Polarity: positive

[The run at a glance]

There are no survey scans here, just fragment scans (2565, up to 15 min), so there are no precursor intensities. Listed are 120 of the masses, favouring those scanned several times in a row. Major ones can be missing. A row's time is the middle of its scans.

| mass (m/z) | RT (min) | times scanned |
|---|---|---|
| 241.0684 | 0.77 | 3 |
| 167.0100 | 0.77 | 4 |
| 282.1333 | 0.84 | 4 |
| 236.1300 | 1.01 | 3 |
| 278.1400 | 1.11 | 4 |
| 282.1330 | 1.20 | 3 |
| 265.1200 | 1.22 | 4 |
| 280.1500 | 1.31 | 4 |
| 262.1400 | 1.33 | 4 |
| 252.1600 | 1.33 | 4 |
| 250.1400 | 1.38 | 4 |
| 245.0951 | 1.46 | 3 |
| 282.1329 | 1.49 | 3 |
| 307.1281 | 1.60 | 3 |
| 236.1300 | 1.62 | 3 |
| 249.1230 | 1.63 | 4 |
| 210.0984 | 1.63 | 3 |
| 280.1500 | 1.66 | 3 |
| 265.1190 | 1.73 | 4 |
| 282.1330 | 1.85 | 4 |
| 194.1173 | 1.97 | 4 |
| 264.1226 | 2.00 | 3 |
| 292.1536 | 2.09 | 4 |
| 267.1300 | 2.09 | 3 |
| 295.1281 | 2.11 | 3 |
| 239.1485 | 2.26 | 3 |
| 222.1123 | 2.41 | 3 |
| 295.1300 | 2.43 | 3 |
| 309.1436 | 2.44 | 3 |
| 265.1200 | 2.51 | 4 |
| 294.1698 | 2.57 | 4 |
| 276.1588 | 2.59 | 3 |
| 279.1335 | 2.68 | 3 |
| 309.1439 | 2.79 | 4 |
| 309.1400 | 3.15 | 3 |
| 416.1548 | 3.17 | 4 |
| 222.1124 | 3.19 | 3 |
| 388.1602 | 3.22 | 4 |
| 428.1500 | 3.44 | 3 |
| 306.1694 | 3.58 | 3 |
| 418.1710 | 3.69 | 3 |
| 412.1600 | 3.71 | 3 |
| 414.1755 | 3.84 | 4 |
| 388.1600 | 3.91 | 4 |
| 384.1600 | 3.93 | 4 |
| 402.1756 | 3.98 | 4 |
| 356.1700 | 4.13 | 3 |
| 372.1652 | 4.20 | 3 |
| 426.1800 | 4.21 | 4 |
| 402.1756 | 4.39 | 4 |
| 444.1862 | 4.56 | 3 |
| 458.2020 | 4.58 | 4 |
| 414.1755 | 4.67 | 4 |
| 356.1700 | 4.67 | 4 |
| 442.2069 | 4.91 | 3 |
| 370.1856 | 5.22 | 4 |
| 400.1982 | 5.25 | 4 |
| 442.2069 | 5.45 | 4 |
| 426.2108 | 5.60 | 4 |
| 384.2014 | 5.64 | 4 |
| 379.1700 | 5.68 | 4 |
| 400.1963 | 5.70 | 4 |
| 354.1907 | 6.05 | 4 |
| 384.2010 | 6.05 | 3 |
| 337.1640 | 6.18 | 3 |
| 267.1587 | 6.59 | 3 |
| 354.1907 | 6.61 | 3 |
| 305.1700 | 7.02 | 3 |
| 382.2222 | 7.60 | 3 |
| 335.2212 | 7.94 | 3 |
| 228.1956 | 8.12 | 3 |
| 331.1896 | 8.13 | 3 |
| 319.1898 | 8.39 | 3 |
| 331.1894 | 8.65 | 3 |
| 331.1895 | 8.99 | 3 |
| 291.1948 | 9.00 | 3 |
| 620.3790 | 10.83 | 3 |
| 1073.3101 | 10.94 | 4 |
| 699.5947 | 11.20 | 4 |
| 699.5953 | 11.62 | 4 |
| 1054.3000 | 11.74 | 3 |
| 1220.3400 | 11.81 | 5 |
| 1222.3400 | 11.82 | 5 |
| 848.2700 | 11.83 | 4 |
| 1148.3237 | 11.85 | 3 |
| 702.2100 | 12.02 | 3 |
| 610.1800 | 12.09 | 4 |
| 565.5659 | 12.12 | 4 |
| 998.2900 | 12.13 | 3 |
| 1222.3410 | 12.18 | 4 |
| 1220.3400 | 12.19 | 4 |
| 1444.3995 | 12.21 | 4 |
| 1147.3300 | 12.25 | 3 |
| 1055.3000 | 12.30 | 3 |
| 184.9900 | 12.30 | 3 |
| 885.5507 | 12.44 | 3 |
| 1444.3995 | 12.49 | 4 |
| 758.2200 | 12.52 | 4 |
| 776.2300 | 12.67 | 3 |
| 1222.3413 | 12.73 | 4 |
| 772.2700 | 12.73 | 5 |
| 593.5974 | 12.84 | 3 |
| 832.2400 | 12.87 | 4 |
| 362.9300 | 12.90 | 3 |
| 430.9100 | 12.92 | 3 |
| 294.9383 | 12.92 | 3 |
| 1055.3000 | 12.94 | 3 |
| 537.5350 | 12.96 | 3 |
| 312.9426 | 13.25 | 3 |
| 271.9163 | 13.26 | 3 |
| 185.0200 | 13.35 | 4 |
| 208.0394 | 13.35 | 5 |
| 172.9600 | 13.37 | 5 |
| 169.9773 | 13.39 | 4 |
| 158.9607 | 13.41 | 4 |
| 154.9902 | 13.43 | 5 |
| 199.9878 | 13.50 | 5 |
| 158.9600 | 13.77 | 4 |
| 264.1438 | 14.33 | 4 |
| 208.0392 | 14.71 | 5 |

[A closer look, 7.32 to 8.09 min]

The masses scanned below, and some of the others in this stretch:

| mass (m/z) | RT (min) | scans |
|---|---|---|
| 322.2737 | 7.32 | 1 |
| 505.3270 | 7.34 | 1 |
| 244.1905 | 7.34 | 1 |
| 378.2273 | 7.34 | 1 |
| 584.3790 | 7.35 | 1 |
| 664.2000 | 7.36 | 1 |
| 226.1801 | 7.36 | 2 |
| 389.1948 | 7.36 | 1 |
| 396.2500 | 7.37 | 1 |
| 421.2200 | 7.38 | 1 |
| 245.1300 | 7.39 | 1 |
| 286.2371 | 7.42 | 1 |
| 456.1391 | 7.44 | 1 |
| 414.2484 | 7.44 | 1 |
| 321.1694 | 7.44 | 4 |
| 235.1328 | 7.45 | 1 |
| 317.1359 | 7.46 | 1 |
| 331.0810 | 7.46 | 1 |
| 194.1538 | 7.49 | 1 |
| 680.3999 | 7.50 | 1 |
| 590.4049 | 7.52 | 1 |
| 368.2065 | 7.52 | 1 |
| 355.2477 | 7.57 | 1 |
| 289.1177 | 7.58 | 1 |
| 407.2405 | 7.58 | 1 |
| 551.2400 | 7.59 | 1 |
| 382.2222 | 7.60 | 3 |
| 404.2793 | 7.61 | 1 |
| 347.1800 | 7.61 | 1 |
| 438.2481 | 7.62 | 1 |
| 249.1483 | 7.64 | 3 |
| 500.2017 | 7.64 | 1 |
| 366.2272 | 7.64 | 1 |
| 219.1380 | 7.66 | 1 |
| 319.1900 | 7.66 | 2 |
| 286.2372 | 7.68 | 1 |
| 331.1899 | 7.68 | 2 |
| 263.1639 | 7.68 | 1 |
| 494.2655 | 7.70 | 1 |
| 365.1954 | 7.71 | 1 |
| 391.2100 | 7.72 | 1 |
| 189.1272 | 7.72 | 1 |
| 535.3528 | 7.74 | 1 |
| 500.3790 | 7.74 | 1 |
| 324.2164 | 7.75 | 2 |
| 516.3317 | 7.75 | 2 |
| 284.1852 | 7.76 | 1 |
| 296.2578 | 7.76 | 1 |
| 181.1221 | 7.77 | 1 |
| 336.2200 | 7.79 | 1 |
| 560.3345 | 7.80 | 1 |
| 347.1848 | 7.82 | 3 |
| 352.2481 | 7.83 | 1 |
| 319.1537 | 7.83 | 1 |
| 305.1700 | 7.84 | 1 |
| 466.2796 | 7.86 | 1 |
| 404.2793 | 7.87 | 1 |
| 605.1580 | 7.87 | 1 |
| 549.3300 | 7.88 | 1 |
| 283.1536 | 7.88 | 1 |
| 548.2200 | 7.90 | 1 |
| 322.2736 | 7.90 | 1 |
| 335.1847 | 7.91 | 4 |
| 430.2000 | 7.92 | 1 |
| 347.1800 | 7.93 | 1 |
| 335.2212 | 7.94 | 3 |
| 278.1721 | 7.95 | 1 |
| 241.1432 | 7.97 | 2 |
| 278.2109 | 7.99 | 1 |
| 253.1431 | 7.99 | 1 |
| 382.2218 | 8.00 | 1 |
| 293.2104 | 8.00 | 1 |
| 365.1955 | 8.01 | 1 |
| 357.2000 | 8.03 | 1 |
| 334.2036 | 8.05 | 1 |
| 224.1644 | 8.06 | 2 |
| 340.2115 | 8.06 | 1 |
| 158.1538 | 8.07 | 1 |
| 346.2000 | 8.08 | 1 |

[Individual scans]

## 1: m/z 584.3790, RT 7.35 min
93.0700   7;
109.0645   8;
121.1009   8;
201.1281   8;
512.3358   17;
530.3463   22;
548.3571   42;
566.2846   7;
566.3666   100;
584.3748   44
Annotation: The ion is C31H54NO9+. Estimated probability 0.99.
Peak formulas, by exact mass:
- 584.3748 C31H54NO9+ (precursor)
- 566.3666 C31H52NO8+ loss of H2O
- 548.3571 C31H50NO7+ loss of 2 H2O
- 530.3463 C31H48NO6+ loss of 3 H2O
- 512.3358 C31H46NO5+
- 121.1009 C9H13+
- 109.0645 C7H9O+
- 93.0700 C7H9+

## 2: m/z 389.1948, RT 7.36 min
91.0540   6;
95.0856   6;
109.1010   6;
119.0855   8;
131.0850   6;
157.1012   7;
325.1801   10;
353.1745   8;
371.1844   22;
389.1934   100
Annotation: The ion is C22H29O6+. Estimated probability 1.00.
Peak formulas, by exact mass:
- 389.1934 C22H29O6+ (precursor)
- 371.1844 C22H27O5+ loss of H2O
- 353.1745 C22H25O4+ loss of 2 H2O
- 325.1801 C21H25O3+ loss of CH2O2 + H2O
- 157.1012 C12H13+
- 131.0850 C10H11+
- 119.0855 C9H11+
- 109.1010 C8H13+
- 95.0856 C7H11+
- 91.0540 C7H7+

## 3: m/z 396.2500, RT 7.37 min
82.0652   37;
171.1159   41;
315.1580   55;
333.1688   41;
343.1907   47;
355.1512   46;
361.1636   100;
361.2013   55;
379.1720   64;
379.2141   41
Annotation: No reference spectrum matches. No confident formula. Small ions: 82.0652 C5H8N+.

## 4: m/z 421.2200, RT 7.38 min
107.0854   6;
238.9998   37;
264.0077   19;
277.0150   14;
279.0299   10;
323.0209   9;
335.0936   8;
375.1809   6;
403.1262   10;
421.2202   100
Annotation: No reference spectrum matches. No confident formula. Small ions: 107.0854 C8H11+.

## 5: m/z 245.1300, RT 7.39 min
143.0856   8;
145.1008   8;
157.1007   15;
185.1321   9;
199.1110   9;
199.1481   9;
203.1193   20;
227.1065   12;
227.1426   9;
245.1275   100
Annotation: Ion formula probably C14H17N2O2+. Estimated probability 0.85.
Peak formulas, by exact mass:
- 245.1275 C14H17N2O2+ (precursor)
- 157.1007 C12H13+ loss of C2H4N2O2
- 145.1008 C11H13+ loss of C3H4N2O2
- 143.0856 C11H11+ loss of C3H6N2O2

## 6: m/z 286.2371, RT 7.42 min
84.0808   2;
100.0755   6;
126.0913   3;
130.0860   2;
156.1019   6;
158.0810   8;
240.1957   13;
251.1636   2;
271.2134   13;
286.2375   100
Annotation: Ion formula probably C16H32NO3+. Estimated probability 0.82.
Peak formulas, by exact mass:
- 286.2375 C16H32NO3+ (precursor)
- 240.1957 C14H26NO2+ loss of C2H6O
- 158.0810 C7H12NO3+ loss of C9H20
- 156.1019 C8H14NO2+ loss of C8H18O
- 130.0860 C6H12NO2+ loss of C10H20O
- 126.0913 C7H12NO+ loss of C9H20O2
- 100.0755 C5H10NO+ loss of C11H22O2
- 84.0808 C5H10N+

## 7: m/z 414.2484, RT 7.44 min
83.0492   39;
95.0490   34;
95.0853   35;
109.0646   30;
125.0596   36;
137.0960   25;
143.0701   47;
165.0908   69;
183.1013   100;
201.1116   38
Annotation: Ion C21H36NO7+, likely [M+H]+ of C21H35NO7; structure open. Estimated probability 0.90.
Peak formulas, by exact mass:
- 201.1116 C10H17O4+
- 183.1013 C10H15O3+
- 165.0908 C10H13O2+
- 143.0701 C7H11O3+
- 137.0960 C9H13O+
- 125.0596 C7H9O2+
- 109.0646 C7H9O+
- 95.0853 C7H11+
- 95.0490 C6H7O+
- 83.0492 C5H7O+

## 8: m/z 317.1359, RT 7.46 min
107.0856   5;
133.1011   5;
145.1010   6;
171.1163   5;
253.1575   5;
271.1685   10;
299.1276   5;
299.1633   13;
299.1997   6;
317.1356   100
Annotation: Ion C16H22NaO5+, likely [M+Na]+ of C16H22O5; structure open. Estimated probability 0.84.
Peak formulas, by exact mass:
- 317.1356 C16H22NaO5+ (precursor)
- 171.1163 C13H15+ loss of C3H7NaO5
- 145.1010 C11H13+ loss of C5H9NaO5
- 133.1011 C10H13+ loss of C6H9NaO5
- 107.0856 C8H11+

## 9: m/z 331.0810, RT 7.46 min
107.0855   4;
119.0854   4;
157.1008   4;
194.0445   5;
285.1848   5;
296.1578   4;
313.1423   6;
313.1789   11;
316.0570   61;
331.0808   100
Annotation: Ion formula probably C17H15O7+. Estimated probability 0.85. Class: Flavonoids.
Peak formulas, by exact mass:
- 331.0808 C17H15O7+ (precursor)
- 316.0570 C16H12O7+•
- 119.0854 C9H11+

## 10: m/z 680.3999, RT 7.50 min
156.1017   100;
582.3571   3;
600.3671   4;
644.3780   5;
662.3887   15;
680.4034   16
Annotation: Ion formula probably C36H58NO11+. Estimated probability 0.61.
Peak formulas, by exact mass:
- 680.4034 C36H58NO11+ (precursor)
- 662.3887 C36H56NO10+ loss of H2O
- 644.3780 C36H54NO9+ loss of 2 H2O
- 156.1017 C8H14NO2+

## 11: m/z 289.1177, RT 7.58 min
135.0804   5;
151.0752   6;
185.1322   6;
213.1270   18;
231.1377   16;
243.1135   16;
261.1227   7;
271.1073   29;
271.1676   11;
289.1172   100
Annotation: Ion C15H17N2O4+, likely [M+H]+ of C15H16N2O4; structure open. Estimated probability 0.96.
Peak formulas, by exact mass:
- 289.1172 C15H17N2O4+ (precursor)
- 271.1073 C15H15N2O3+ loss of H2O
- 261.1227 C14H17N2O3+ loss of CO
- 185.1322 C14H17+ loss of CN2O4
- 151.0752 C9H11O2+ loss of C6H6N2O2
- 135.0804 C9H11O+ loss of C6H6N2O3

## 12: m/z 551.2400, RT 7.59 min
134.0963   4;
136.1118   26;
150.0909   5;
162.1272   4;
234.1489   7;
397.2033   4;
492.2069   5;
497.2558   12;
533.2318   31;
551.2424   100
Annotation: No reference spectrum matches. No confident formula. Small ions: 162.1272 C11H16N+, 150.0909 C9H12NO+, 136.1118 C9H14N+, 134.0963 C9H12N+.

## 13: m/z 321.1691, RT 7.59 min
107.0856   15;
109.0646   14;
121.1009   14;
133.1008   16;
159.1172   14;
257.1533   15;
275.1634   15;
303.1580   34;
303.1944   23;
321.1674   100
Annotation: Ion C18H25O5+, likely [M+H]+ of C18H24O5; structure open. Estimated probability 0.90.
Peak formulas, by exact mass:
- 321.1674 C18H25O5+ (precursor)
- 303.1580 C18H23O4+ loss of H2O
- 275.1634 C17H23O3+ loss of CH2O2
- 257.1533 C17H21O2+ loss of CH2O2 + H2O
- 159.1172 C12H15+ loss of C6H10O5
- 133.1008 C10H13+ loss of C8H12O5
- 121.1009 C9H13+
- 109.0646 C7H9O+
- 107.0856 C8H11+

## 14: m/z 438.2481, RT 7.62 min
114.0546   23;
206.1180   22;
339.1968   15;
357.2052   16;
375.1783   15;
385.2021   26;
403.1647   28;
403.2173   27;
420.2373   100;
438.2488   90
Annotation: Ion formula probably C23H36NO7+. Estimated probability 0.52.
Peak formulas, by exact mass:
- 438.2488 C23H36NO7+ (precursor)
- 420.2373 C23H34NO6+ loss of H2O
- 375.1783 C21H27O6+
- 357.2052 C22H29O4+
- 206.1180 C12H16NO2+
- 114.0546 C5H8NO2+

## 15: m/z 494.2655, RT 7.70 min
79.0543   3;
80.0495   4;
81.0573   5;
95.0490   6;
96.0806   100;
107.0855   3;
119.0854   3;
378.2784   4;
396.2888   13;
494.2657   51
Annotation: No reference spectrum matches. Formula candidates: C28H36N3O5+, score 0.11. Mass differences fit H3PO4 to 396.2888. Small ions: 96.0806 C6H10N+, 95.0490 C6H7O+.

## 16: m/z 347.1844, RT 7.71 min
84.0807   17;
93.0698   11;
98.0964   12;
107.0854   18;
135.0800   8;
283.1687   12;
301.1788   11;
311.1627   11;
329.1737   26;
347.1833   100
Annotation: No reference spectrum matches. No confident formula. Mass differences fit H2O to 329.1737, 2 H2O to 311.1627, CH2O2 to 301.1788, CH2O2 + H2O to 283.1687. Small ions: 135.0800 C9H11O+, 107.0854 C8H11+, 98.0964 C6H12N+, 93.0698 C7H9+, 84.0807 C5H10N+. Commonly read as 84.0807 (lysine or pipecolate immonium), though other structures fit.

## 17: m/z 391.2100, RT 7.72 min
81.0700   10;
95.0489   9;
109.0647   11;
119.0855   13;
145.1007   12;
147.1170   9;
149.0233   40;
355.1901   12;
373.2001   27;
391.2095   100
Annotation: Ion C22H31O6+, likely [M+H]+ of C22H30O6; structure open. A better scan would help confirm this. Estimated probability 0.73.
Peak formulas, by exact mass:
- 391.2095 C22H31O6+ (precursor)
- 373.2001 C22H29O5+ loss of H2O
- 355.1901 C22H27O4+ loss of 2 H2O
- 149.0233 C8H5O3+
- 147.1170 C11H15+
- 145.1007 C11H13+
- 119.0855 C9H11+
- 109.0647 C7H9O+
- 95.0489 C6H7O+
- 81.0700 C6H9+

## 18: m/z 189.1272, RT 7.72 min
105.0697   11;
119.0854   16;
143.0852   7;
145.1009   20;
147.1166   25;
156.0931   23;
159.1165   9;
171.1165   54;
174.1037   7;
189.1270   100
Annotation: The ion is C13H17O+. Estimated probability 1.00.
Peak formulas, by exact mass:
- 189.1270 C13H17O+ (precursor)
- 174.1037 C12H14O+•
- 171.1165 C13H15+ loss of H2O
- 159.1165 C12H15+ loss of CH2O
- 156.0931 C12H12+•
- 147.1166 C11H15+ loss of C2H2O
- 145.1009 C11H13+ loss of C2H4O
- 143.0852 C11H11+ loss of C2H6O
- 119.0854 C9H11+ loss of C4H6O
- 105.0697 C8H9+ loss of C5H8O

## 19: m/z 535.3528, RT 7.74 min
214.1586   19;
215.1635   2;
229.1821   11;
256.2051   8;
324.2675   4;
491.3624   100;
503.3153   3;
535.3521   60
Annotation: Ion formula probably C33H47N2O4+. Estimated probability 0.85.
Peak formulas, by exact mass:
- 535.3521 C33H47N2O4+ (precursor)
- 491.3624 C32H47N2O2+ loss of CO2
- 324.2675 C23H34N+
- 256.2051 C18H26N+
- 229.1821 C16H23N+•
- 214.1586 C15H20N+

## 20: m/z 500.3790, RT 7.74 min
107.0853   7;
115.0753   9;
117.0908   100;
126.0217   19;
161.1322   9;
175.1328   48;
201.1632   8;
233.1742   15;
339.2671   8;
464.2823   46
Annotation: Likely PPG (8), CC(O)COC(C)COC(C)COC(C)COC(C)COC(C)COC(C)COC(C)CO or a close isomer (C24H50O9, [M+NH4]+). Estimated probability 0.82. Class: Organooxygen compounds.
Chance of each structure for C24H50O9 [M+NH4]+:
- PPG (8), CC(O)COC(C)COC(C)COC(C)COC(C)COC(C)COC(C)COC(C)CO (21%)
- other (79%)
Peak formulas, by exact mass:
- 233.1742 C12H25O4+
- 201.1632 C15H21+
- 175.1328 C9H19O3+
- 161.1322 C12H17+
- 117.0908 C6H13O2+
- 115.0753 C6H11O2+
- 107.0853 C8H11+

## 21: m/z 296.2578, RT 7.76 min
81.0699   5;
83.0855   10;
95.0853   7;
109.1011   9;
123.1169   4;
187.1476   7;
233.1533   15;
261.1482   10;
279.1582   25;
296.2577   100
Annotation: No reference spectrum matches. No confident formula. Small ions: 123.1169 C9H15+, 109.1011 C8H13+, 95.0853 C7H11+, 83.0855 C6H11+, 81.0699 C6H9+.

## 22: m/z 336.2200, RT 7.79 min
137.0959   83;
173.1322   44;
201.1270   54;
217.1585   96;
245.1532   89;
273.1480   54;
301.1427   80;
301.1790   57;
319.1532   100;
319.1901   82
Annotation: Probably not a sample metabolite as such: calcium adduct ion, CaC18H34NO2+. Estimated probability 0.53.

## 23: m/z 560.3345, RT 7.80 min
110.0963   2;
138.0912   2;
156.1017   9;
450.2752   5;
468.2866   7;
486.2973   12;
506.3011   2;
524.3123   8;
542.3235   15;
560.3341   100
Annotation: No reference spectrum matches. Formula candidates: C28H51NO8P+, score 0.77; C33H47NNaO5+, score 0.18. The first would be C28H50NO8P as [M+H]+. If C28H51NO8P+: assigned product ions: 542.3235 C28H49NO7P+, 524.3123 C28H47NO6P+, 506.3011 C28H45NO5P+, 486.2973 C25H45NO6P+, 468.2866 C25H43NO5P+, 450.2752 C25H41NO4P+, 156.1017 C8H14NO2+, 138.0912 C8H12NO+, 110.0963 C7H12N+. Mass differences fit H2O to 542.3235, 2 H2O to 524.3123.

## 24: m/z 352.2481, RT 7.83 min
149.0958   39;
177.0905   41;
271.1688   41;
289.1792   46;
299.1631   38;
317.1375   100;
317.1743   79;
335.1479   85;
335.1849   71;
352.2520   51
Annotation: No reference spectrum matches. No confident formula. Small ions: 149.0958 C10H13O+.

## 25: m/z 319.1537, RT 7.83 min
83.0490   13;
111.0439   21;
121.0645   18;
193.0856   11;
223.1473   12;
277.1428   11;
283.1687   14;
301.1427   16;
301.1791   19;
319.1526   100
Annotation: Ion formula probably C18H23O5+. Estimated probability 0.88.
Peak formulas, by exact mass:
- 319.1526 C18H23O5+ (precursor)
- 301.1427 C18H21O4+ loss of H2O
- 277.1428 C16H21O4+ loss of C2H2O
- 223.1473 C17H19+ loss of CH4O5
- 193.0856 C11H13O3+ loss of C7H10O2
- 121.0645 C8H9O+ loss of C10H14O4
- 111.0439 C6H7O2+
- 83.0490 C5H7O+

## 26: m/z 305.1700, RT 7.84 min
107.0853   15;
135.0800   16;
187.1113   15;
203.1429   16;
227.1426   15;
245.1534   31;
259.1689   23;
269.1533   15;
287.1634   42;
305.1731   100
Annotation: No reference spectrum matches. No confident formula. Small ions: 135.0800 C9H11O+, 107.0853 C8H11+.

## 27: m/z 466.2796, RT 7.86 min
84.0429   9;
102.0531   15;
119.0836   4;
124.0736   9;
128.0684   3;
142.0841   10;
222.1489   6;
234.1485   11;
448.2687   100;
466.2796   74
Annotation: Ion formula probably C25H40NO7+. A better scan would help confirm this. Estimated probability 0.86.
Peak formulas, by exact mass:
- 466.2796 C25H40NO7+ (precursor)
- 448.2687 C25H38NO6+ loss of H2O
- 234.1485 C14H20NO2+
- 222.1489 C13H20NO2+

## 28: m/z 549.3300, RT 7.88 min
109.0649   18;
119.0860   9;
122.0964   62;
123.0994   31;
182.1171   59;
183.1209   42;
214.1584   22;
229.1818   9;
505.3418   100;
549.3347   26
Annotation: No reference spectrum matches. No confident formula. Small ions: 122.0964 C8H12N+, 109.0649 C7H9O+.

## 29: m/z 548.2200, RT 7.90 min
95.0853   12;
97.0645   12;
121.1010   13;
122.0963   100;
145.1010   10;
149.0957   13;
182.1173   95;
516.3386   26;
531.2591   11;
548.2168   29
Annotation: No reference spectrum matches. No confident formula. Small ions: 149.0957 C10H13O+, 145.1010 C11H13+, 122.0963 C8H12N+, 121.1010 C9H13+, 97.0645 C6H9O+, 95.0853 C7H11+.

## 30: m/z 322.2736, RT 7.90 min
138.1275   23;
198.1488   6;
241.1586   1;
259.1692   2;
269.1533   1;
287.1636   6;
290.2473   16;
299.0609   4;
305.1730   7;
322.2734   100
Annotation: Ion C20H36NO2+, likely [M+H]+ of C20H35NO2; structure open. Estimated probability 0.87.
Peak formulas, by exact mass:
- 322.2734 C20H36NO2+ (precursor)
- 290.2473 C19H32NO+ loss of CH4O
- 198.1488 C11H20NO2+ loss of C9H16
- 138.1275 C9H16N+ loss of C11H20O2

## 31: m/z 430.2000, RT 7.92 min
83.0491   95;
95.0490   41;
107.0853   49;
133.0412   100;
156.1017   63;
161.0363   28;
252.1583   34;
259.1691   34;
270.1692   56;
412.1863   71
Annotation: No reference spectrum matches. Formula candidates: C20H33NO7P+, score 0.30. Small ions: 156.1017 C8H14NO2+, 107.0853 C8H11+, 95.0490 C6H7O+, 83.0491 C5H7O+.

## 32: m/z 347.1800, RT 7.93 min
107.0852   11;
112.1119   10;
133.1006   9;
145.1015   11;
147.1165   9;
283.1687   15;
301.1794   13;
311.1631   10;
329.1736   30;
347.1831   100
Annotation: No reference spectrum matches. No confident formula. Small ions: 147.1165 C11H15+, 133.1006 C10H13+, 112.1119 C7H14N+, 107.0852 C8H11+.

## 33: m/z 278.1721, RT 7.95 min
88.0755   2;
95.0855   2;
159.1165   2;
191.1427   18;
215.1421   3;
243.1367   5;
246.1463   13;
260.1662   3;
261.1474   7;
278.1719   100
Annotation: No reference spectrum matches. No confident formula. Mass differences fit CH4O to 246.1463. Small ions: 95.0855 C7H11+, 88.0755 C4H10NO+.

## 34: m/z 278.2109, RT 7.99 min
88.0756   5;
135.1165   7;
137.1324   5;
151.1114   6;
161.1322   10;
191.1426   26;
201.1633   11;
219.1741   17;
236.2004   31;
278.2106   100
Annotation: Ion C17H28NO2+, likely [M+H]+ of C17H27NO2; structure open. Estimated probability 0.89.
Peak formulas, by exact mass:
- 278.2106 C17H28NO2+ (precursor)
- 236.2004 C15H26NO+ loss of C2H2O
- 219.1741 C15H23O+ loss of C2H5NO
- 201.1633 C15H21+ loss of C2H7NO2
- 191.1426 C13H19O+ loss of C4H9NO
- 161.1322 C12H17+ loss of C5H11NO2
- 151.1114 C10H15O+ loss of C7H13NO
- 137.1324 C10H17+ loss of C7H11NO2
- 135.1165 C10H15+ loss of C7H13NO2
- 88.0756 C4H10NO+ loss of C13H18O

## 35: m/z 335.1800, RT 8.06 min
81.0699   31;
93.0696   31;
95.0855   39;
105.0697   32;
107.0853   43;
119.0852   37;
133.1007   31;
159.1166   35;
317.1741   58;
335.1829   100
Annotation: Ion formula probably C17H28NaO5+. Estimated probability 0.70.
Peak formulas, by exact mass:
- 335.1829 C17H28NaO5+ (precursor)
- 159.1166 C12H15+
- 133.1007 C10H13+
- 119.0852 C9H11+
- 107.0853 C8H11+
- 105.0697 C8H9+
- 95.0855 C7H11+
- 93.0696 C7H9+
- 81.0699 C6H9+

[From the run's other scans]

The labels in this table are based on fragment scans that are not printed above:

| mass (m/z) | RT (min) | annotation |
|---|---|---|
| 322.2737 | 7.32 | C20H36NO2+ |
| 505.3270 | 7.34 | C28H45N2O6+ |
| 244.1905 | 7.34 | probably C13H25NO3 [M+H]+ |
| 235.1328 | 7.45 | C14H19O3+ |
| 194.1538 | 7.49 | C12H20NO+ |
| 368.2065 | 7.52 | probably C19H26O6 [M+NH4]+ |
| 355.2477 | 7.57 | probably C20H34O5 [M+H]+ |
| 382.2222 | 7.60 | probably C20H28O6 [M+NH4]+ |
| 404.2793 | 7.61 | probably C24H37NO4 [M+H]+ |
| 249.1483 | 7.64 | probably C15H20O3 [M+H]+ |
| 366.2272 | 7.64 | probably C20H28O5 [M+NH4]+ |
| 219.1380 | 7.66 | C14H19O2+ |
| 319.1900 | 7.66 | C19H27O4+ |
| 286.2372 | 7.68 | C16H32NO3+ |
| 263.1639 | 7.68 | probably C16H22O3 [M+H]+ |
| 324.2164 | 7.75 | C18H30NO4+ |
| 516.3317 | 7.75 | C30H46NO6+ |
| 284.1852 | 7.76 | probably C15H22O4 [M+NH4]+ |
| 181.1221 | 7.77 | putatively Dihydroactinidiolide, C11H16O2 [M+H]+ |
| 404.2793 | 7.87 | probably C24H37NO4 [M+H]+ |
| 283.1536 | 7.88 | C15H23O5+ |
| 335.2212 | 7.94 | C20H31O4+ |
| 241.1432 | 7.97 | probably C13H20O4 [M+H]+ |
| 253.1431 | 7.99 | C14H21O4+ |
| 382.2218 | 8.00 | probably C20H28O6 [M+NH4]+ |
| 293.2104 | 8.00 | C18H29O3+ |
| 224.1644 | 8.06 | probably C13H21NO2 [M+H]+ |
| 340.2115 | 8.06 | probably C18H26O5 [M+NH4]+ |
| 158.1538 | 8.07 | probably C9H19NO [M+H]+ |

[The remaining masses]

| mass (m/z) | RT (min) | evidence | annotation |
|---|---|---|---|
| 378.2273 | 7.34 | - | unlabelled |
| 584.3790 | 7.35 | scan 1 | C31H54NO9+ |
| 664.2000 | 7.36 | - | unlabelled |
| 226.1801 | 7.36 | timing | probably [M+H-H2O]+ of the molecule that gives 244.1905 (C13H25NO3) |
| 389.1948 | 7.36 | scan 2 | C22H29O6+ |
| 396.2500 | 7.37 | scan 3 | unlabelled |
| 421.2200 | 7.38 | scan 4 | unlabelled |
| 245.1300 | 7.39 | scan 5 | tentatively C14H17N2O2+ |
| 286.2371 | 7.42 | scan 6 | tentatively C16H32NO3+ |
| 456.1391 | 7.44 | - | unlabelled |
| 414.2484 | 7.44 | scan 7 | probably C21H35NO7 [M+H]+ |
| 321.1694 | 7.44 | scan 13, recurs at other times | probably C18H24O5 [M+H]+ (perhaps background, or a peak's tail) |
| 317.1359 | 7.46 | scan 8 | probably C16H22O5 [M+Na]+ |
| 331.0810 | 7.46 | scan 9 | tentatively C17H15O7+ |
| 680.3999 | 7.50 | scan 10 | tentatively C36H58NO11+ |
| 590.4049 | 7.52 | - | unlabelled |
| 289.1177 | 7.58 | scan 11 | probably C15H16N2O4 [M+H]+ |
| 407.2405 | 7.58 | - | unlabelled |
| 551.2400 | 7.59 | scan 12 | unlabelled |
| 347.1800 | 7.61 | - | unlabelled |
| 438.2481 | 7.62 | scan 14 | tentatively C23H36NO7+ |
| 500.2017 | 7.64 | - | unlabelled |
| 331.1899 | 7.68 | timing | probably [M+H-H2O]+ of the molecule that gives 366.2272 (C20H28O5) |
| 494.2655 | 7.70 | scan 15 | unlabelled |
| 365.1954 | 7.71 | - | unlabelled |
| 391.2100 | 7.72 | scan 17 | probably C22H30O6 [M+H]+ |
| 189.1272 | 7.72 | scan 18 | C13H17O+ |
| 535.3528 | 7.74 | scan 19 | tentatively C33H47N2O4+ |
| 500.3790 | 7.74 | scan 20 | likely PPG (8) or an isomer, C24H50O9 [M+NH4]+, usually a lab contaminant |
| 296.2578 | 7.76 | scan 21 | unlabelled |
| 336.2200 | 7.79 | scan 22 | probably a calcium adduct ion |
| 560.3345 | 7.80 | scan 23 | unlabelled |
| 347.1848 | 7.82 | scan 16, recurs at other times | unlabelled (perhaps background, or a peak's tail) |
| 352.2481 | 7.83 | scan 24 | unlabelled |
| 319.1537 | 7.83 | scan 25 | tentatively C18H23O5+ |
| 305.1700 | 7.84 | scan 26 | unlabelled |
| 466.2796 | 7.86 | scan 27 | tentatively C25H40NO7+ |
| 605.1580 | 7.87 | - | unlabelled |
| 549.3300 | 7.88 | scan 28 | unlabelled |
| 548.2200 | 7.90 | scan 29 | unlabelled |
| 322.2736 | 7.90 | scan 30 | probably C20H35NO2 [M+H]+ |
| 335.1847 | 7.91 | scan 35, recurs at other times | tentatively C17H28NaO5+ (perhaps background, or a peak's tail) |
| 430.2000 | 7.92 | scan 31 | unlabelled |
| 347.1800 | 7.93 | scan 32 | unlabelled |
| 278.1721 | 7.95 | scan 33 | unlabelled |
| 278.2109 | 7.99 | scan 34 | probably C17H27NO2 [M+H]+ |
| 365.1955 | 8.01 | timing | probably [M+H]+ of the molecule that gives 382.2218 (C20H28O6) |
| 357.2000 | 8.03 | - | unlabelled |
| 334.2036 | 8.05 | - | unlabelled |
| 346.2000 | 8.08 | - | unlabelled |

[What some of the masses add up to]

- At 7.34 min, 2 masses probably come from one molecule, C13H25NO3: 244.1905 [M+H]+ and 226.1801 [M+H-H2O]+.
- At 7.64 min, 2 masses probably come from one molecule, C20H28O5: 366.2272 [M+NH4]+ and 331.1899 [M+H-H2O]+.
- At 8.00 min, 2 masses probably come from one molecule, C20H28O6: 382.2218 [M+NH4]+ and 365.1955 [M+H]+.